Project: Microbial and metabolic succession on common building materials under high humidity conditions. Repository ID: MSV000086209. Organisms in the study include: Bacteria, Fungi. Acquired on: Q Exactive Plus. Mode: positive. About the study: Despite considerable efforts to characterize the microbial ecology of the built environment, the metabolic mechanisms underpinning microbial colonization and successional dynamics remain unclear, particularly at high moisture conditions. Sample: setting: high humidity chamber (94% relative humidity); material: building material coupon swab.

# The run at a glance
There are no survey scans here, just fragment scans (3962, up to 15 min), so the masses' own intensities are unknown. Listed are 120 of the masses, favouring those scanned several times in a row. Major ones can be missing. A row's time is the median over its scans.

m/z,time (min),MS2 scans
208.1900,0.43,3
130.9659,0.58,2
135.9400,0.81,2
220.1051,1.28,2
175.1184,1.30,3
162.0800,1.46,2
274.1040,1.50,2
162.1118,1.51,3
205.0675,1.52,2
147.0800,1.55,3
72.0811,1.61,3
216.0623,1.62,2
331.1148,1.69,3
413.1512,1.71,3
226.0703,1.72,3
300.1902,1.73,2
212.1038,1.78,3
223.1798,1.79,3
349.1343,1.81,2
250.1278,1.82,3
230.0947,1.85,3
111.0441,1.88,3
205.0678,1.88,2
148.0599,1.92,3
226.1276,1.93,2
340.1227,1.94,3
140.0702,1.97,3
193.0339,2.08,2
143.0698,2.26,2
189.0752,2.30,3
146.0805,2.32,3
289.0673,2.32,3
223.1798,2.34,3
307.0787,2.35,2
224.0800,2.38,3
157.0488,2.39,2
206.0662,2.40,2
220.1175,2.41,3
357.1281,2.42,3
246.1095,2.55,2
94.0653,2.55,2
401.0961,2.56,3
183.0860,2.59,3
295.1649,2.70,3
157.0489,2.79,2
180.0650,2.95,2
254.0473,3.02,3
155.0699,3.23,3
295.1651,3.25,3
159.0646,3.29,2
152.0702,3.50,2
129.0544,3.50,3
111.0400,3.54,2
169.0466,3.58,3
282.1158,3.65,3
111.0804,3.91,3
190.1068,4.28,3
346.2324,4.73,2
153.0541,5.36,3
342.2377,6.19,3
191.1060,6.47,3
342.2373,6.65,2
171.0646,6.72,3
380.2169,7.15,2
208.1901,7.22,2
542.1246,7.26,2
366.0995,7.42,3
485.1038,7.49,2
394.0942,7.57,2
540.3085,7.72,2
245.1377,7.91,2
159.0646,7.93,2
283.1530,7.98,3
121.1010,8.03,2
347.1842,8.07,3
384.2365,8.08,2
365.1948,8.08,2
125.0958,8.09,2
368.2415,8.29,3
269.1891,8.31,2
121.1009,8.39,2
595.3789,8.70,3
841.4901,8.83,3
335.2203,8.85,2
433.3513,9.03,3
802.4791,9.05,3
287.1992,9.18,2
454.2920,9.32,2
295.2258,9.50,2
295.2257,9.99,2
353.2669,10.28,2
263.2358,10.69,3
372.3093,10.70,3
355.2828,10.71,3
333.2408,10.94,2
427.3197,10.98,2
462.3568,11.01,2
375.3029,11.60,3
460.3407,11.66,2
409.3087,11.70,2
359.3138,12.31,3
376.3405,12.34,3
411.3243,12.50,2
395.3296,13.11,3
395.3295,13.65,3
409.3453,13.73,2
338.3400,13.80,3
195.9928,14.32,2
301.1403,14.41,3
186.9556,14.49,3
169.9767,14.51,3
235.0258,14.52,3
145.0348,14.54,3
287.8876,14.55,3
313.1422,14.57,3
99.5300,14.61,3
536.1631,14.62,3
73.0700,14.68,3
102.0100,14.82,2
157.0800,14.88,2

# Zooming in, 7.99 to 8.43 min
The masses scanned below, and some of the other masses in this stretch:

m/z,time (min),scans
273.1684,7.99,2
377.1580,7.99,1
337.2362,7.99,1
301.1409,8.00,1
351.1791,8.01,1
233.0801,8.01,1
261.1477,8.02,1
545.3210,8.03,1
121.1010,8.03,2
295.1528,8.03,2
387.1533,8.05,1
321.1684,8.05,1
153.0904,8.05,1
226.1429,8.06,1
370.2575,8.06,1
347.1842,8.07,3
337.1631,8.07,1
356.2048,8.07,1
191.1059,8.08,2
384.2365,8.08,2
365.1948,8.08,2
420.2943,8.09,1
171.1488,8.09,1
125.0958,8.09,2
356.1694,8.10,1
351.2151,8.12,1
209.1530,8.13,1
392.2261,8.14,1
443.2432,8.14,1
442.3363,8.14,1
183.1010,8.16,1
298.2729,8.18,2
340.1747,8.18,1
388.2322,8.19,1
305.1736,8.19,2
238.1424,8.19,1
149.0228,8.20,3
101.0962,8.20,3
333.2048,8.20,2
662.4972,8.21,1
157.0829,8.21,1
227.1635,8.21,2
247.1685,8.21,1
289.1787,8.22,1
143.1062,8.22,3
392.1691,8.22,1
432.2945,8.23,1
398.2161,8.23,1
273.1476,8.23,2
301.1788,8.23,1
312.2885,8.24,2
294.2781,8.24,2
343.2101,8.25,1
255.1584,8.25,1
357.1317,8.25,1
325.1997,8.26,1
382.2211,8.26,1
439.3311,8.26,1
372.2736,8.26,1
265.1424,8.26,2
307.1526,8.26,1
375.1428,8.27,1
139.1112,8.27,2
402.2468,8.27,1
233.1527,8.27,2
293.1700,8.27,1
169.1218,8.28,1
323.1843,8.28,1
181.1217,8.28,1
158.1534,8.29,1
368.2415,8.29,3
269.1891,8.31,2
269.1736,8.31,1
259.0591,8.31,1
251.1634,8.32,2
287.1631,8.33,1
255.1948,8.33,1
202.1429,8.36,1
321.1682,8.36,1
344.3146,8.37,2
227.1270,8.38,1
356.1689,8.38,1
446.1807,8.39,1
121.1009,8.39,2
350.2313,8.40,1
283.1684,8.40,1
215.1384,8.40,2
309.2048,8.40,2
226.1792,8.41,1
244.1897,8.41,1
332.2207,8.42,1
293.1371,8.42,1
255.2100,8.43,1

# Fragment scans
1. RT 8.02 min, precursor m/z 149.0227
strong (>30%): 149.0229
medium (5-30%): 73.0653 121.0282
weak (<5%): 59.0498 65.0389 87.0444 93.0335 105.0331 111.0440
Ion formula C8H5O3+; adduct and structure open.

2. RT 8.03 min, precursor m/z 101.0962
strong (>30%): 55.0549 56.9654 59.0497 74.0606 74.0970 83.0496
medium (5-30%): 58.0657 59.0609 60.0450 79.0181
Ion formula probably C6H13O+. A better scan would help confirm this.

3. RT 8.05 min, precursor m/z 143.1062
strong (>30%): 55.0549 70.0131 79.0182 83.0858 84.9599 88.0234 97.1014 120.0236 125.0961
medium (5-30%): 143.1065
Likely formula C8H14O2 ([M+H]+, ion C8H15O2+). (p = 0.83).
Peak assignments:
  55.0549 C4H7+ (loss of C4H8O2)
  83.0858 C6H11+ (loss of C2H4O2)
  97.1014 C7H13+ (loss of CH2O2)
  125.0961 C8H13O+ (loss of H2O)
  143.1065 precursor

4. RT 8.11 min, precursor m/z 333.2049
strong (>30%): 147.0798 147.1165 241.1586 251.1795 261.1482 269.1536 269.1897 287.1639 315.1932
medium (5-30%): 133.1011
Likely formula C20H28O4 ([M+H]+, ion C20H29O4+). (p = 0.80).
Peak assignments:
  133.1011 C10H13+
  147.0798 C10H11O+
  147.1165 C11H15+
  241.1586 C17H21O+ (loss of C3H8O3)
  251.1795 C19H23+
  261.1482 C16H21O3+ (loss of C4H8O)
  269.1536 C18H21O2+
  269.1897 C19H25O+ (loss of CH2O2 + H2O)
  287.1639 C18H23O3+ (loss of C2H6O)

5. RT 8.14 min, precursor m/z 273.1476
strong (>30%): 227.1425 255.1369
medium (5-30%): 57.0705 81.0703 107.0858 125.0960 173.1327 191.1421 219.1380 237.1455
Ion formula C17H21O3+; adduct and structure open. (p = 1.00).
Peak assignments:
  57.0705 C4H9+
  81.0703 C6H9+
  107.0858 C8H11+
  125.0960 C8H13O+
  173.1327 C13H17+
  191.1421 C13H19O+ (loss of C4H2O2)
  219.1380 C14H19O2+ (loss of C3H2O)
  227.1425 C16H19O+ (loss of CH2O2)
  255.1369 C17H19O2+ (loss of H2O)

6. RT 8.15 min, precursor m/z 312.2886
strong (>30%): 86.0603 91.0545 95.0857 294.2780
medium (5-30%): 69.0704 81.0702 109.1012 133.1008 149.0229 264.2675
A weak lead: SPB 19:2;O2, C19H37NO2, [M+H]+. (p = 0.87).
Peak assignments:
  69.0704 C5H9+
  81.0702 C6H9+
  86.0603 C4H8NO+
  91.0545 C7H7+
  95.0857 C7H11+
  109.1012 C8H13+
  133.1008 C10H13+
  264.2675 C18H34N+ (loss of CH4O2)
  294.2780 C19H36NO+ (loss of H2O)

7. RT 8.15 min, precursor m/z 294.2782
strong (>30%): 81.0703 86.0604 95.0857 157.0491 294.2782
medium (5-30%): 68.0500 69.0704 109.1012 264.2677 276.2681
Elutes with scan 6, and the two masses fit one molecule, C19H37NO2, as [M+H]+ there and [M+H-H2O]+ here. So this ion is probably C19H36NO+.
Peak assignments:
  68.0500 C4H6N+
  69.0704 C5H9+
  81.0703 C6H9+
  86.0604 C4H8NO+
  95.0857 C7H11+
  109.1012 C8H13+
  264.2677 C18H34N+ (loss of CH2O)
  276.2681 C19H34N+ (loss of H2O)
  294.2782 precursor

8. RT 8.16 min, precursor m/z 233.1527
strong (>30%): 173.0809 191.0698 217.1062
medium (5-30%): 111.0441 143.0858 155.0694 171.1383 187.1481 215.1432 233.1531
Ion formula C15H21O2+; adduct and structure open. Much of the strong signal is not assigned to this ion.

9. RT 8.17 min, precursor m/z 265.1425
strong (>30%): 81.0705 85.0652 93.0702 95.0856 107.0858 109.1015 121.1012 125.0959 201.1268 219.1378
Ion formula C15H21O4+; adduct and structure open. (p = 1.00).
Peak assignments:
  81.0705 C6H9+
  85.0652 C5H9O+
  93.0702 C7H9+
  95.0856 C7H11+
  107.0858 C8H11+
  109.1015 C8H13+
  121.1012 C9H13+
  125.0959 C8H13O+
  201.1268 C14H17O+ (loss of CH2O2 + H2O)
  219.1378 C14H19O2+ (loss of CH2O2)

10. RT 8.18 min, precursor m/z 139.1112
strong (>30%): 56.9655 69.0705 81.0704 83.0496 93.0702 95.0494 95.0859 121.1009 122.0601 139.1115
Ion formula C9H15O+; adduct and structure open. (p = 1.00).
Peak assignments:
  69.0705 C5H9+ (loss of C4H6O)
  81.0704 C6H9+ (loss of C3H6O)
  83.0496 C5H7O+ (loss of C4H8)
  93.0702 C7H9+ (loss of C2H6O)
  95.0494 C6H7O+ (loss of C3H8)
  95.0859 C7H11+ (loss of C2H4O)
  121.1009 C9H13+ (loss of H2O)
  139.1115 precursor

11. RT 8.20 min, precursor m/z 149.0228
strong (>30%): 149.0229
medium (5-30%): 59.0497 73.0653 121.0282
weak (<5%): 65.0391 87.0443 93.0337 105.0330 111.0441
Ion formula C8H5O3+; adduct and structure open.

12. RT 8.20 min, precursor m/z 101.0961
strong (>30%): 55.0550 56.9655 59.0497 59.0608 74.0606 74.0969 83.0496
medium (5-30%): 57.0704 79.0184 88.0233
Ion formula probably C6H13O+. A better scan would help confirm this.

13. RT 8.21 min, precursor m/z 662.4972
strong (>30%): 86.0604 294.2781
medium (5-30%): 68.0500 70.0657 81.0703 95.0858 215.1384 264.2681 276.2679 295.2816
Tentative formulas, best first: C39H68NO7+, score 0.84. If right, neutral C39H67NO7, [M+H]+. Under C39H68NO7+: peaks explained: 294.2781 C19H36NO+, 276.2679 C19H34N+, 264.2681 C18H34N+, 95.0858 C7H11+, 86.0604 C4H8NO+, 81.0703 C6H9+, 70.0657 C4H8N+, 68.0500 C4H6N+.

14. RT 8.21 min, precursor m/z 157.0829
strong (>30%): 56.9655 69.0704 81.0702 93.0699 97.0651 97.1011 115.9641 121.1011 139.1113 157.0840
Ion formula probably C6H14NaO3+. A better scan would help confirm this. Much of the strong signal is not assigned to this ion.

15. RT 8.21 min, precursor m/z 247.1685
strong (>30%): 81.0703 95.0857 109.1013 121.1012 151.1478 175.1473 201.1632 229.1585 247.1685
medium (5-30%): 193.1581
Ion formula C16H23O2+; adduct and structure open. (p = 0.99).
Peak assignments:
  81.0703 C6H9+
  95.0857 C7H11+
  109.1013 C8H13+
  121.1012 C9H13+
  151.1478 C11H19+ (loss of C5H4O2)
  175.1473 C13H19+ (loss of C3H4O2)
  193.1581 C13H21O+ (loss of C3H2O)
  201.1632 C15H21+ (loss of CH2O2)
  229.1585 C16H21O+ (loss of H2O)
  247.1685 precursor

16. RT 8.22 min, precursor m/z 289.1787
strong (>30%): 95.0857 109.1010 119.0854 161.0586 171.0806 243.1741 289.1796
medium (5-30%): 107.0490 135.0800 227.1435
Ion formula C18H25O3+; adduct and structure open. (p = 1.00).
Peak assignments:
  95.0857 C7H11+
  107.0490 C7H7O+
  109.1010 C8H13+
  119.0854 C9H11+
  135.0800 C9H11O+
  161.0586 C10H9O2+
  171.0806 C12H11O+
  227.1435 C16H19O+ (loss of C2H6O2)
  243.1741 C17H23O+ (loss of CH2O2)
  289.1796 precursor

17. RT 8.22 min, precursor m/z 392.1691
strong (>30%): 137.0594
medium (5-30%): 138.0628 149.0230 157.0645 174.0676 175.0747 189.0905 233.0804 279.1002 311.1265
Level 3: C20H22O7 | [M+NH4]+ | Nortrachelogenin or isomer | COc1cc(CC2COC(=O)C2(O)Cc2ccc(O)c(OC)c2)ccc1O.
Peak assignments:
  137.0594 C8H9O2+
  157.0645 C11H9O+
  175.0747 C11H11O2+
  189.0905 C12H13O2+
  233.0804 C13H13O4+
  279.1002 C18H15O3+
  311.1265 C19H19O4+

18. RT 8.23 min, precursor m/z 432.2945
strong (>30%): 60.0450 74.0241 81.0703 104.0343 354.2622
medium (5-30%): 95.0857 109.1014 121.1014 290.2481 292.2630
Likely formula C22H41NO7 ([M+H]+, ion C22H42NO7+). (p = 0.91).
Peak assignments:
  60.0450 C2H6NO+
  74.0241 C2H4NO2+
  81.0703 C6H9+
  95.0857 C7H11+
  104.0343 C3H6NO3+
  109.1014 C8H13+
  121.1014 C9H13+
  290.2481 C19H32NO+
  292.2630 C19H34NO+
  354.2622 C20H36NO4+ (loss of C2H6O3)
Chance of each structure for C22H41NO7 [M+H]+:
  Sphingofungin C, CCCCCCC(O)CCCCCCC=CC(OC(C)=O)C(O)C(O)C(N)C(=O)O 21%
  4-acetyloxy-2-amino-3,5,14-trihydroxyicos-6-enoic acid, CCCCCCC(O)CCCCCCC=CC(O)C(OC(C)=O)C(O)C(N)C(=O)O 4%
  other 75%

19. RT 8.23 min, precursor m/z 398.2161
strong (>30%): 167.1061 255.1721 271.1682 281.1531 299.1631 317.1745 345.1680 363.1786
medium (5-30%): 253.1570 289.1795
Likely formula C20H28O7 ([M+NH4]+, ion C20H32NO7+). (p = 0.95).
Peak assignments:
  167.1061 C10H15O2+
  271.1682 C18H23O2+
  281.1531 C19H21O2+
  289.1795 C18H25O3+
  299.1631 C19H23O3+
  317.1745 C19H25O4+
  345.1680 C20H25O5+ (loss of 2 H2O + NH3)
  363.1786 C20H27O6+ (loss of H2O + NH3)

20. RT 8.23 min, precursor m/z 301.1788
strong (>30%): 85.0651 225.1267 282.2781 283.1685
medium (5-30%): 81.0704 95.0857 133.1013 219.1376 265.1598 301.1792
Likely formula C19H24O3 ([M+H]+, ion C19H25O3+). (p = 0.84).
Peak assignments:
  81.0704 C6H9+
  85.0651 C5H9O+
  95.0857 C7H11+
  133.1013 C10H13+
  219.1376 C14H19O2+ (loss of C5H6O)
  225.1267 C16H17O+ (loss of C3H8O2)
  283.1685 C19H23O2+ (loss of H2O)
  301.1792 precursor

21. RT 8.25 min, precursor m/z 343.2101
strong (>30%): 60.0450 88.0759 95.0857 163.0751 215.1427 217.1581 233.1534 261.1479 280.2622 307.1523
Ion formula probably C18H31O6+. A better scan would help confirm this. (p = 0.79).
Peak assignments:
  95.0857 C7H11+
  163.0751 C10H11O2+
  215.1427 C15H19O+
  217.1581 C15H21O+
  233.1534 C15H21O2+
  261.1479 C16H21O3+

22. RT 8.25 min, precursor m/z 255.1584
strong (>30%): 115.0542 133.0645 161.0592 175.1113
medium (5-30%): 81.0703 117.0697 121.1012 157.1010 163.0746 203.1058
Likely formula C14H22O4 ([M+H]+, ion C14H23O4+). (p = 0.77).
Peak assignments:
  81.0703 C6H9+
  115.0542 C9H7+
  117.0697 C9H9+
  121.1012 C9H13+
  133.0645 C9H9O+
  157.1010 C12H13+
  175.1113 C12H15O+
  203.1058 C13H15O2+

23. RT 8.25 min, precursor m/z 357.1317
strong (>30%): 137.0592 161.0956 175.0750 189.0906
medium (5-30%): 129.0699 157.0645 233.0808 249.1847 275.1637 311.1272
Ion formula C20H21O6+; adduct and structure open. (p = 1.00).
Peak assignments:
  129.0699 C10H9+
  137.0592 C8H9O2+
  157.0645 C11H9O+
  161.0956 C11H13O+
  175.0750 C11H11O2+
  189.0906 C12H13O2+
  233.0808 C13H13O4+
  311.1272 C19H19O4+ (loss of CH2O2)

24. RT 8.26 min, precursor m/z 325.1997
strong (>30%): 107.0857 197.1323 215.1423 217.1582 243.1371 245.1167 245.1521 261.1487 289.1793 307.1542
Likely formula C18H28O5 ([M+H]+, ion C18H29O5+). (p = 0.75).
Peak assignments:
  107.0857 C8H11+
  197.1323 C15H17+
  215.1423 C15H19O+
  217.1582 C15H21O+
  243.1371 C16H19O2+
  245.1167 C15H17O3+
  261.1487 C16H21O3+
  289.1793 C18H25O3+ (loss of 2 H2O)

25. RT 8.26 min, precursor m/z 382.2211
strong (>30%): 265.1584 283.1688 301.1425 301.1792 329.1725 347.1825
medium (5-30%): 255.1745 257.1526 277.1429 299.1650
Likely formula C20H28O6 ([M+NH4]+, ion C20H32NO6+). (p = 0.98).
Peak assignments:
  255.1745 C18H23O+
  257.1526 C17H21O2+
  265.1584 C19H21O+
  277.1429 C16H21O4+
  283.1688 C19H23O2+
  299.1650 C19H23O3+
  301.1425 C18H21O4+
  301.1792 C19H25O3+

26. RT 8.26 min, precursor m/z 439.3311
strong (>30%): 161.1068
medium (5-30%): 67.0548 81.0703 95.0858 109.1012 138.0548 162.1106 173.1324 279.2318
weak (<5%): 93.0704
Ion formula probably C28H43N2O2+. (p = 0.54).
Peak assignments:
  67.0548 C5H7+
  81.0703 C6H9+
  95.0858 C7H11+
  109.1012 C8H13+
  138.0548 C7H8NO2+
  161.1068 C10H13N2+
  173.1324 C13H17+
  279.2318 C18H31O2+

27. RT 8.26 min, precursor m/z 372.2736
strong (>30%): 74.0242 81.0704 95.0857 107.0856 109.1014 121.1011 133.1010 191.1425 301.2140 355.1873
Ion formula C20H38NO5+; adduct and structure open. (p = 1.00). Class: Prenol lipids.
Peak assignments:
  81.0704 C6H9+
  95.0857 C7H11+
  107.0856 C8H11+
  109.1014 C8H13+
  121.1011 C9H13+
  133.1010 C10H13+
  191.1425 C13H19O+

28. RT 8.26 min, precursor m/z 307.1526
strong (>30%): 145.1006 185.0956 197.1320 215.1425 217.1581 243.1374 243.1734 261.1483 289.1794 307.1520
Ion formula C17H23O5+; adduct and structure open. (p = 1.00).
Peak assignments:
  145.1006 C11H13+
  185.0956 C13H13O+
  197.1320 C15H17+
  215.1425 C15H19O+ (loss of C2H4O4)
  217.1581 C15H21O+ (loss of C2H2O4)
  243.1374 C16H19O2+ (loss of CH2O2 + H2O)
  261.1483 C16H21O3+ (loss of CH2O2)
  307.1520 precursor

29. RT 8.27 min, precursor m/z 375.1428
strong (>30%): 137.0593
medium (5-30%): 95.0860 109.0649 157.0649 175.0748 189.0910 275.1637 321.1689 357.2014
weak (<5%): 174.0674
Appears at about the same time as scan 17, and together they fit one molecule, C20H22O7, as [M+NH4]+ there and [M+H]+ here. [M+H]+ of C20H22O7; best candidate, uncertain: Nortrachelogenin, COc1cc(CC2COC(=O)C2(O)Cc2ccc(O)c(OC)c2)ccc1O. (p = 0.65).
Peak assignments:
  95.0860 C7H11+
  109.0649 C7H9O+
  137.0593 C8H9O2+
  157.0649 C11H9O+
  175.0748 C11H11O2+
  189.0910 C12H13O2+
  275.1637 C17H23O3+ (loss of C3O4)
Chance of each structure for C20H22O7 [M+H]+:
  Nortrachelogenin, COc1cc(CC2COC(=O)C2(O)Cc2ccc(O)c(OC)c2)ccc1O 65%
  Hydroxymatairesinol, COc1cc(CC2C(=O)OCC2C(O)c2ccc(O)c(OC)c2)ccc1O 6%
  other 29%

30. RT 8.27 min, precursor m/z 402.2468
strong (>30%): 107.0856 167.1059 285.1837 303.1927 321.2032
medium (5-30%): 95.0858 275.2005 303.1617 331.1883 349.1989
Likely formula C20H32O7 ([M+NH4]+, ion C20H36NO7+). (p = 0.90).
Peak assignments:
  95.0858 C7H11+
  107.0856 C8H11+
  167.1059 C10H15O2+
  275.2005 C18H27O2+
  285.1837 C19H25O2+

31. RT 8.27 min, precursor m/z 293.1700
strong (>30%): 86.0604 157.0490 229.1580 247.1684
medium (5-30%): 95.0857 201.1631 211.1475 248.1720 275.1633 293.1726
Fragments with one fitting formula: 95.0857 C7H11+, 86.0604 C4H8NO+.

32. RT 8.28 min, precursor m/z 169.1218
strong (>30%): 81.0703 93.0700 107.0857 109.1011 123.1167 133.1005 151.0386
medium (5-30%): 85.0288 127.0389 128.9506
Likely formula C10H16O2 ([M+H]+, ion C10H17O2+). (p = 0.93).
Peak assignments:
  81.0703 C6H9+ (loss of C4H8O2)
  85.0288 C4H5O2+ (loss of C6H12)
  93.0700 C7H9+ (loss of C3H8O2)
  107.0857 C8H11+ (loss of C2H6O2)
  109.1011 C8H13+ (loss of C2H4O2)
  123.1167 C9H15+ (loss of CH2O2)
  133.1005 C10H13+ (loss of 2 H2O)

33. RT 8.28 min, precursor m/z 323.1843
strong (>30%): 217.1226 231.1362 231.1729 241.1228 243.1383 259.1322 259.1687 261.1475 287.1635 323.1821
Neutral losses: 2 H2O to 287.1635, CH2O2 + H2O to 259.1687.

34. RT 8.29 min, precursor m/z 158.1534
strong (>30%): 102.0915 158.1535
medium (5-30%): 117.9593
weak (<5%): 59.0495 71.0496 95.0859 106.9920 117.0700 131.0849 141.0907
Likely formula C9H19NO ([M+H]+, ion C9H20NO+). (p = 0.93).
Peak assignments:
  95.0859 C7H11+
  102.0915 C5H12NO+ (loss of C4H8)
  158.1535 precursor

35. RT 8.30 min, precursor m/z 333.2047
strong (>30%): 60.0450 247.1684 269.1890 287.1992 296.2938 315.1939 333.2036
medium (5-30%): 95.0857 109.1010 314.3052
Likely formula C20H28O4 ([M+H]+, ion C20H29O4+). (p = 0.81).
Peak assignments:
  95.0857 C7H11+
  109.1010 C8H13+
  247.1684 C16H23O2+ (loss of C4H6O2)
  269.1890 C19H25O+ (loss of CH2O2 + H2O)
  287.1992 C19H27O2+ (loss of CH2O2)
  315.1939 C20H27O3+ (loss of H2O)
  333.2036 precursor

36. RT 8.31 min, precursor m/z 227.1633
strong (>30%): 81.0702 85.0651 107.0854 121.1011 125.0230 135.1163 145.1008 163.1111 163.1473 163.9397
Likely formula C13H22O3 ([M+H]+, ion C13H23O3+). (p = 0.86).
Peak assignments:
  81.0702 C6H9+
  85.0651 C5H9O+
  107.0854 C8H11+
  121.1011 C9H13+
  135.1163 C10H15+ (loss of C3H8O3)
  145.1008 C11H13+
  163.1111 C11H15O+
  163.1473 C12H19+ (loss of CH2O2 + H2O)

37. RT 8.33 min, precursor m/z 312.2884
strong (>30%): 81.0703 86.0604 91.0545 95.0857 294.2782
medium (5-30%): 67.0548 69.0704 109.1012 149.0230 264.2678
A weak lead: SPB 19:2;O2, C19H37NO2, [M+H]+. (p = 0.87).
Peak assignments:
  67.0548 C5H7+
  69.0704 C5H9+
  81.0703 C6H9+
  86.0604 C4H8NO+
  91.0545 C7H7+
  95.0857 C7H11+
  109.1012 C8H13+
  264.2678 C18H34N+ (loss of CH4O2)
  294.2782 C19H36NO+ (loss of H2O)

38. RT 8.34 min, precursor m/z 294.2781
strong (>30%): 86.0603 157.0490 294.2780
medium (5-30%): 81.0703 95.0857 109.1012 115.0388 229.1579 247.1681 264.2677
Elutes with scan 6, and the two masses fit one molecule, C19H37NO2, as [M+H]+ there and [M+H-H2O]+ here. So this ion is probably C19H36NO+.
Peak assignments:
  81.0703 C6H9+
  86.0603 C4H8NO+
  95.0857 C7H11+
  109.1012 C8H13+
  264.2677 C18H34N+ (loss of CH2O)
  294.2780 precursor

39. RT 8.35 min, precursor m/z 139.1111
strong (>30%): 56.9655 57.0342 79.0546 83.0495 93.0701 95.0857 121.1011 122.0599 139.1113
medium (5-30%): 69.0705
Ion formula C9H15O+; adduct and structure open. (p = 1.00).
Peak assignments:
  57.0342 C3H5O+ (loss of C6H10)
  69.0705 C5H9+ (loss of C4H6O)
  79.0546 C6H7+ (loss of C3H8O)
  83.0495 C5H7O+ (loss of C4H8)
  93.0701 C7H9+ (loss of C2H6O)
  95.0857 C7H11+ (loss of C2H4O)
  121.1011 C9H13+ (loss of H2O)
  139.1113 precursor

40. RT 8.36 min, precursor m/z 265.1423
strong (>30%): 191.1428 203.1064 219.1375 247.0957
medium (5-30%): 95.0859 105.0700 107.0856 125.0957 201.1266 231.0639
Likely formula C15H20O4 ([M+H]+, ion C15H21O4+). (p = 0.81).
Peak assignments:
  95.0859 C7H11+
  105.0700 C8H9+
  107.0856 C8H11+
  125.0957 C8H13O+
  191.1428 C13H19O+ (loss of C2H2O3)
  201.1266 C14H17O+ (loss of CH2O2 + H2O)
  203.1064 C13H15O2+ (loss of C2H6O2)
  219.1375 C14H19O2+ (loss of CH2O2)
Chance of each structure for C15H20O4 [M+H]+:
  C=C1C(=O)OCC1CC=C(C)CC1CC(C)C(=O)O1 13%
  other 87%

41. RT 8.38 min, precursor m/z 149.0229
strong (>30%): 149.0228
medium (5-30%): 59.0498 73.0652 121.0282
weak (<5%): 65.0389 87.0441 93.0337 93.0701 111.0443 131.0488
Ion formula C8H5O3+; adduct and structure open.

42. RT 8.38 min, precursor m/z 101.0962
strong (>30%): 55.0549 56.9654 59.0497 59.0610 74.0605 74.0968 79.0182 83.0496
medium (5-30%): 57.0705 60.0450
Ion formula probably C6H13O+. A better scan would help confirm this.

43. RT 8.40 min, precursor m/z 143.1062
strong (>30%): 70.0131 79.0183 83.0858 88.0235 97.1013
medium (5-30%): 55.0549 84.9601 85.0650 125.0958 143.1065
Likely formula C8H14O2 ([M+H]+, ion C8H15O2+). Much of the strong signal is not assigned to this ion.

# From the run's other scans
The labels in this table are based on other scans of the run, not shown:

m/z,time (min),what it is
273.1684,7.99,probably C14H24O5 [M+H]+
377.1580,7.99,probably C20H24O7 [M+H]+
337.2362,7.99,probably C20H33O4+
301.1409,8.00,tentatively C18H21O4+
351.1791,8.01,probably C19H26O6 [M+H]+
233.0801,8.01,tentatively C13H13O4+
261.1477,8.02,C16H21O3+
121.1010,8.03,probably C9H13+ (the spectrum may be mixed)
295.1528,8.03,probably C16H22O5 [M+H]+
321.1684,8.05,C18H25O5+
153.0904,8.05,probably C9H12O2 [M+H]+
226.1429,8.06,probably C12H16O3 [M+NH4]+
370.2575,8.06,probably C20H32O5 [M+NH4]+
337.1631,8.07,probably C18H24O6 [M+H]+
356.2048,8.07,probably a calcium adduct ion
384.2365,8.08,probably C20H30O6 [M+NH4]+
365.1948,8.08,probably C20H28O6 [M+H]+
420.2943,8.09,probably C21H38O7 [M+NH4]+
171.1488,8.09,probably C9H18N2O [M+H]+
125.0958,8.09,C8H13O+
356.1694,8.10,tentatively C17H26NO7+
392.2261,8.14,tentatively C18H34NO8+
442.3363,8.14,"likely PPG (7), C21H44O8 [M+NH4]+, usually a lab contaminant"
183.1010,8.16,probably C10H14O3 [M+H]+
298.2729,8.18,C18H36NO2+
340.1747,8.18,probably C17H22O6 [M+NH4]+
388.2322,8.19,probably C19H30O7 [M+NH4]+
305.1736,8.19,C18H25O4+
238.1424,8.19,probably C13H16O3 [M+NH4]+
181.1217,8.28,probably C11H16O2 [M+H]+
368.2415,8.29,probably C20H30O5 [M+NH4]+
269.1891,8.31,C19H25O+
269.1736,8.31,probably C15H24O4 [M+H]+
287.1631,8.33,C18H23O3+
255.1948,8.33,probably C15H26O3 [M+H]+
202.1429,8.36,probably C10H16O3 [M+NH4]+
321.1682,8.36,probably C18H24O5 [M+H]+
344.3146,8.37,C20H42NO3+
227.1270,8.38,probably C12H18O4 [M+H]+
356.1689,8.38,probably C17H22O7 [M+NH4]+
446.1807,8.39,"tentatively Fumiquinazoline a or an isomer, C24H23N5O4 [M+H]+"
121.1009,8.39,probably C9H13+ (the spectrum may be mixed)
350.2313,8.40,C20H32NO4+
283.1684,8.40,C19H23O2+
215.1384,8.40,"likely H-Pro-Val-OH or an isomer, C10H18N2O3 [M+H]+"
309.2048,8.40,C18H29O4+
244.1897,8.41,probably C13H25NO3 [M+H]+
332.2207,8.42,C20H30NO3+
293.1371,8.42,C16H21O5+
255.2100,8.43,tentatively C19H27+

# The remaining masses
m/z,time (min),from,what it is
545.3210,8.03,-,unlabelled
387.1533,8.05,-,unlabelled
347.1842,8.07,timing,probably [M+H-H2O]+ of the molecule that gives 365.1948 (C20H28O6)
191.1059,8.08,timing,probably [M+H-H2O]+ of the molecule that gives 226.1429 (C12H16O3)
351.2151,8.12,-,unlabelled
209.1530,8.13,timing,probably [M+H-H2O]+ of the molecule that gives 227.1635 (C13H22O3)
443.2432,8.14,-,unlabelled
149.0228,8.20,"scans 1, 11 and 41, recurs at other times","probably C8H5O3+ (perhaps background, or a peak's tail)"
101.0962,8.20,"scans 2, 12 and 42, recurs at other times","tentatively C6H13O+ (perhaps background, or a peak's tail)"
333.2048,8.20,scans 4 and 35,probably C20H28O4 [M+H]+
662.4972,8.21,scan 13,unlabelled
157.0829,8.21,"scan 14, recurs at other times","tentatively C6H14NaO3+ (the spectrum may be mixed) (perhaps background, or a peak's tail)"
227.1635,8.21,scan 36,probably C13H22O3 [M+H]+
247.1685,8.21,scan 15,C16H23O2+
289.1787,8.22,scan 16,C18H25O3+
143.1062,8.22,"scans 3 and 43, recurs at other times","probably C8H14O2 [M+H]+ (perhaps background, or a peak's tail)"
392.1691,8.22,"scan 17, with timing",probably [M+NH4]+ of the molecule that gives 375.1428 (tentatively Nortrachelogenin)
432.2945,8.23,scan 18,probably C22H41NO7 [M+H]+
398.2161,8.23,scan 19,probably C20H28O7 [M+NH4]+
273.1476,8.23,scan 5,C17H21O3+
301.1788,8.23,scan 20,probably C19H24O3 [M+H]+
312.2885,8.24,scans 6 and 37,"tentatively SPB 19:2;O2, C19H37NO2 [M+H]+"
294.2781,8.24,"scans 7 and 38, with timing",probably [M+H-H2O]+ of the molecule that gives 312.2885 (tentatively SPB 19:2;O2)
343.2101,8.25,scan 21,tentatively C18H31O6+
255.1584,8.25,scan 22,probably C14H22O4 [M+H]+
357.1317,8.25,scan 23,C20H21O6+
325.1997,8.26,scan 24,probably C18H28O5 [M+H]+
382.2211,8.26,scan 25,probably C20H28O6 [M+NH4]+
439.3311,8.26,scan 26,tentatively C28H43N2O2+
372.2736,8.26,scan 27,C20H38NO5+
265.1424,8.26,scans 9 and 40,probably C15H20O4 [M+H]+
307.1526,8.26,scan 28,C17H23O5+
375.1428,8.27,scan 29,"tentatively Nortrachelogenin, C20H22O7 [M+H]+"
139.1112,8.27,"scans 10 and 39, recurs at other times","C9H15O+ (perhaps background, or a peak's tail)"
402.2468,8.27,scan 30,probably C20H32O7 [M+NH4]+
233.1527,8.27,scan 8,probably C15H21O2+ (the spectrum may be mixed)
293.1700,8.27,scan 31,unlabelled
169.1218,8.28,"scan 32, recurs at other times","probably C10H16O2 [M+H]+ (perhaps background, or a peak's tail)"
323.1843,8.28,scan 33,unlabelled
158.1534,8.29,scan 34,probably C9H19NO [M+H]+
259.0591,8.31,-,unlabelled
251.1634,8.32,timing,probably [M+H-H2O]+ of the molecule that gives 269.1736 (C15H24O4)
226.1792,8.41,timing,probably [M+H-H2O]+ of the molecule that gives 244.1897 (C13H25NO3)

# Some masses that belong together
- At 8.06 min, 2 masses probably come from one molecule, C12H16O3: 226.1429 [M+NH4]+ and 191.1059 [M+H-H2O]+.
- At 8.08 min, 2 masses probably come from one molecule, C20H28O6: 365.1948 [M+H]+ and 347.1842 [M+H-H2O]+.
- At 8.21 min, 2 masses probably come from one molecule, C13H22O3: 227.1635 [M+H]+ and 209.1530 [M+H-H2O]+.
- At 8.24 min, 2 masses probably come from one molecule, tentatively SPB 19:2;O2 (C19H37NO2): 312.2885 [M+H]+ and 294.2781 [M+H-H2O]+.
- At 8.27 min, 2 masses probably come from one molecule, tentatively Nortrachelogenin (C20H22O7): 375.1428 [M+H]+ and 392.1691 [M+NH4]+.
- At 8.31 min, 2 masses probably come from one molecule, C15H24O4: 269.1736 [M+H]+ and 251.1634 [M+H-H2O]+.
- At 8.41 min, 2 masses probably come from one molecule, C13H25NO3: 244.1897 [M+H]+ and 226.1792 [M+H-H2O]+.